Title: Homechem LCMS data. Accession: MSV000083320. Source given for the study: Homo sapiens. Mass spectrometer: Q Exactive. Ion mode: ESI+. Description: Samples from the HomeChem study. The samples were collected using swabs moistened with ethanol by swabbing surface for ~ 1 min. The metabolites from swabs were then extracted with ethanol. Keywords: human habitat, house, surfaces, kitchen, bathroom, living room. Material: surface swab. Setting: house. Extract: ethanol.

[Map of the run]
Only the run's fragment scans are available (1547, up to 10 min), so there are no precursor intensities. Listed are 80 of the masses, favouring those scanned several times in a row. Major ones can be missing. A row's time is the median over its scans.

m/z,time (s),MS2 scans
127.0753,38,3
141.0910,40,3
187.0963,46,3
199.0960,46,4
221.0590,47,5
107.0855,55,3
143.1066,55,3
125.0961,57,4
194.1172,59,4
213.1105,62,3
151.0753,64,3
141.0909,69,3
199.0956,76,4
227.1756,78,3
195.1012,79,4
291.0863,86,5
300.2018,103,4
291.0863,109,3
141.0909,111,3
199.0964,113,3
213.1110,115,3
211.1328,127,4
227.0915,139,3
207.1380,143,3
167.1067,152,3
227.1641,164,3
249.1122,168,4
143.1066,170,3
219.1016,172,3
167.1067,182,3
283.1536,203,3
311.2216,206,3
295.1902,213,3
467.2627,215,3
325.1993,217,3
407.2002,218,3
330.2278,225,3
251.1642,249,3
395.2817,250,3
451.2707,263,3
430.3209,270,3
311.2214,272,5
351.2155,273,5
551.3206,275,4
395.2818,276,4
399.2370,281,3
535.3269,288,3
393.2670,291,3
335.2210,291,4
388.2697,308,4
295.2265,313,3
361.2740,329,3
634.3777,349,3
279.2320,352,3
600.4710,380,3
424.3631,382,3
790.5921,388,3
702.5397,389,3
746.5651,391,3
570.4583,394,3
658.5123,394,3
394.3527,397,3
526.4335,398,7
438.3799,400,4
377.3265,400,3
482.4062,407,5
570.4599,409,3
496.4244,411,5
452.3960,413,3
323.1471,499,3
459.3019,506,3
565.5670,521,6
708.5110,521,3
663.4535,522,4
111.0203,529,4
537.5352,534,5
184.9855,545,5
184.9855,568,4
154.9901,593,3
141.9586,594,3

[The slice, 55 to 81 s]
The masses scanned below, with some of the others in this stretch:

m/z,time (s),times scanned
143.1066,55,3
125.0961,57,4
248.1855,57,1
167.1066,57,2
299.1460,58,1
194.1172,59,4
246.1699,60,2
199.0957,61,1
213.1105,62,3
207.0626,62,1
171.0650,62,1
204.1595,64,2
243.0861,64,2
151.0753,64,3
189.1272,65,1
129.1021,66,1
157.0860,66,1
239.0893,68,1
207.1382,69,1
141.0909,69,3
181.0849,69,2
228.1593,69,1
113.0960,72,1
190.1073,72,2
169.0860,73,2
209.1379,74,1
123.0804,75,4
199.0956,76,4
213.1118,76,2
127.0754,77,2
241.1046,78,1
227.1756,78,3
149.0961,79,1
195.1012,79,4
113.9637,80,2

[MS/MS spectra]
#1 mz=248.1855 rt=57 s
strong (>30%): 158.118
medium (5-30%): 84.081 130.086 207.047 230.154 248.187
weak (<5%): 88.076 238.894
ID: Assigned product ions: 158.118 C8H16NO2+, 130.086 C6H12NO2+, 84.081 C5H10N+. Ion formula C12H26NO4+; adduct and structure open. Likely class: Carboxylic acids and derivatives.

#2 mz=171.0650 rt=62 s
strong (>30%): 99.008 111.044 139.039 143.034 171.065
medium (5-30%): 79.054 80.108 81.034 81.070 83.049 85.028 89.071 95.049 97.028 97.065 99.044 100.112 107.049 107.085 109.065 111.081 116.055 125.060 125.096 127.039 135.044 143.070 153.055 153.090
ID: Ion formula C8H11O4+; adduct and structure open.

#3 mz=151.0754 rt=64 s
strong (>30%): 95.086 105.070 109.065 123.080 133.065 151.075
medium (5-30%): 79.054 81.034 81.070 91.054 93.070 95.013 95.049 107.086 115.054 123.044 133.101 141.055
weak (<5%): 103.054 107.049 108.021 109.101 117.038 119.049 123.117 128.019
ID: Ion formula C9H11O2+; adduct and structure open.

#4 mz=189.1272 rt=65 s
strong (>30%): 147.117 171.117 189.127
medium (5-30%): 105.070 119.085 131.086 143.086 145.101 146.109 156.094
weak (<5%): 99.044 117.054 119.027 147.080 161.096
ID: Ion formula C13H17O+; adduct and structure open.

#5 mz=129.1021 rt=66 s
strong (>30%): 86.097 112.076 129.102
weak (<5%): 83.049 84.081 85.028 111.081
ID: Ion formula C6H13N2O+; adduct and structure open.

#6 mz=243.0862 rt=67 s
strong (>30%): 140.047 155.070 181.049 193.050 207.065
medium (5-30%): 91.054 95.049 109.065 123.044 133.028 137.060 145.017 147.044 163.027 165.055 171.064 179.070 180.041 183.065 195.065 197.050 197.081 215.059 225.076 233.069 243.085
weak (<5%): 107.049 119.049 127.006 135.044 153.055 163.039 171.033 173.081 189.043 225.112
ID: Ion C11H15O6+, likely [M+H]+ of C11H14O6; structure open. Likely class: Organooxygen compounds.
Chance of each structure for C11H14O6 [M+H]+:
- 2,3-dihydroxy-1-(4-hydroxy-3,5-dimethoxyphenyl)propan-1-one, COc1cc(C(=O)C(O)CO)cc(OC)c1O, p=0.48
- methyl 2-hydroxy-2-(4-hydroxy-3,5-dimethoxyphenyl)acetate, COC(=O)C(O)c1cc(OC)c(O)c(OC)c1, p=0.04
- none of these, p=0.48

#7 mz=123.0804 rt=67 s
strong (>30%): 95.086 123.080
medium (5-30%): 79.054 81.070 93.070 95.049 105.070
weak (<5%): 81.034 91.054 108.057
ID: Ion formula C8H11O+; adduct and structure open.

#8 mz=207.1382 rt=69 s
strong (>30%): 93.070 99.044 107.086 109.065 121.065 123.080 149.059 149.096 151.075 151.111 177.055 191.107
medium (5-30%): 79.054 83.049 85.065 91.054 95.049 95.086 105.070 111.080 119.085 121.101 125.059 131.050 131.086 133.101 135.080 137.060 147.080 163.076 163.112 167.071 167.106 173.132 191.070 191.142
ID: Peaks explained: 151.075 C9H11O2+, 109.065 C7H9O+. Ion formula C13H19O2+; adduct and structure open.

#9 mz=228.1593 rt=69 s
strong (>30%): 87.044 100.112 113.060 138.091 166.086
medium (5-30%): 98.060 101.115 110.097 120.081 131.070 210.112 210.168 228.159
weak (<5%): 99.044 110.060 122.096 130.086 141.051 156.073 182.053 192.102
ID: Ion formula C12H22NO3+; adduct and structure open.

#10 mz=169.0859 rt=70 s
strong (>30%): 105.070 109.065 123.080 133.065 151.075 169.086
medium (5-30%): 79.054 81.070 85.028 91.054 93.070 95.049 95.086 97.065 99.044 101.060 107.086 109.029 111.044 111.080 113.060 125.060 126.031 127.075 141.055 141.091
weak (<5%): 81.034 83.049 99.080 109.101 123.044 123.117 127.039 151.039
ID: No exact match. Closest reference: Terrein, CC=CC1=CC(=O)C(O)C1O ([M+H]+ 155.0703), shifted by +14.0157 (+CH2). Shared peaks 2, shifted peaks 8. That gives C9H12O3 ([M+H]+). The scaffold is a hypothesis.

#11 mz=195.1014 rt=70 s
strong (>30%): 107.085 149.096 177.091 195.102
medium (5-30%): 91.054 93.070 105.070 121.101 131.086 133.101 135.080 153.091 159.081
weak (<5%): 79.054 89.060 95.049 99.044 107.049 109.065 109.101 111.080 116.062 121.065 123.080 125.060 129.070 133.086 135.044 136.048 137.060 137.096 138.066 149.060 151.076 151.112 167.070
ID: Ion formula C11H15O3+; adduct and structure open.

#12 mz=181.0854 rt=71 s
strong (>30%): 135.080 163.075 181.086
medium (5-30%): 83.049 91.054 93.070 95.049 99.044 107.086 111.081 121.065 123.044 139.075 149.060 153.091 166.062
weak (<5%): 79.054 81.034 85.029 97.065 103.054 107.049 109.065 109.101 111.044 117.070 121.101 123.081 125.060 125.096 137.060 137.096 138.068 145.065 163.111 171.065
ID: Ion formula C10H13O3+; adduct and structure open.

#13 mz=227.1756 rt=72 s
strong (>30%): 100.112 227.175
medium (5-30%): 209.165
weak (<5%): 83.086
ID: Fragment formulas: 209.165 C12H21N2O+, 100.112 C6H14N+, 83.086 C6H11+. Ion formula C12H23N2O2+; adduct and structure open.

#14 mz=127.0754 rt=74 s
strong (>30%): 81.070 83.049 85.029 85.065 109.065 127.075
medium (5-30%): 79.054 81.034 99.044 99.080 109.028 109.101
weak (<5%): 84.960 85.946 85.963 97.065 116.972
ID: Assigned ions: 85.065 C5H9O+, 83.049 C5H7O+, 81.070 C6H9+. Ion formula C7H11O2+; adduct and structure open.

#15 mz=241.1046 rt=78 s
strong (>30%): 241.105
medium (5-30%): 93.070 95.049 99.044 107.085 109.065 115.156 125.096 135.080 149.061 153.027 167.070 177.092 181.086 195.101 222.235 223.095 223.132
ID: Ion formula C10H18NaO5+; adduct and structure open. This ion alone may not settle the call.

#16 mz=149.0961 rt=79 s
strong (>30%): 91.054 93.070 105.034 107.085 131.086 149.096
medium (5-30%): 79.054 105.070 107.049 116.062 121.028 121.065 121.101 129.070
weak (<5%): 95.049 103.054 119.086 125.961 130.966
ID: Ion formula C10H13O+; adduct and structure open.

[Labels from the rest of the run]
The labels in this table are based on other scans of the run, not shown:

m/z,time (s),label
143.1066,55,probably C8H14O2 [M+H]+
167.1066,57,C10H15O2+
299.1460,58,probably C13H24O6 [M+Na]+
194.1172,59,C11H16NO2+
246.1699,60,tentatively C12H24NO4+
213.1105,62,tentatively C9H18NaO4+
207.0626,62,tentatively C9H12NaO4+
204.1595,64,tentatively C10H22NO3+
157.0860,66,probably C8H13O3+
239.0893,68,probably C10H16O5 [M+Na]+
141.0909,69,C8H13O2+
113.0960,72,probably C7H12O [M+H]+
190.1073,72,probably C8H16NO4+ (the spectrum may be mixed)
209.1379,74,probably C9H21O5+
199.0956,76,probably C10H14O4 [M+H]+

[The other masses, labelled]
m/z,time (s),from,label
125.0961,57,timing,probably [M+H-H2O]+ of the molecule that gives 143.1066 (C8H14O2)
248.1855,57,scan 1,C12H26NO4+
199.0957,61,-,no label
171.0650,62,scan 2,C8H11O4+
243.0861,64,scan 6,probably C11H14O6 [M+H]+
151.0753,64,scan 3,C9H11O2+
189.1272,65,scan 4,C13H17O+
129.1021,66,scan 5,C6H13N2O+
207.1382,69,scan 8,C13H19O2+
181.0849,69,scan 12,C10H13O3+
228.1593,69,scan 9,C12H22NO3+
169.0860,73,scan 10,probably C9H12O3 [M+H]+
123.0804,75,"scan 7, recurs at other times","C8H11O+ (perhaps background, or a peak's tail)"
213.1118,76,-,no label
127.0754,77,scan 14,C7H11O2+
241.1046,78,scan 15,probably C10H18NaO5+
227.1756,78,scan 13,C12H23N2O2+
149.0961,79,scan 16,C10H13O+
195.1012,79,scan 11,C11H15O3+
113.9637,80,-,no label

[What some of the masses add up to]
- At 55 s, 2 masses probably come from one molecule, C8H14O2: 143.1066 [M+H]+ and 125.0961 [M+H-H2O]+.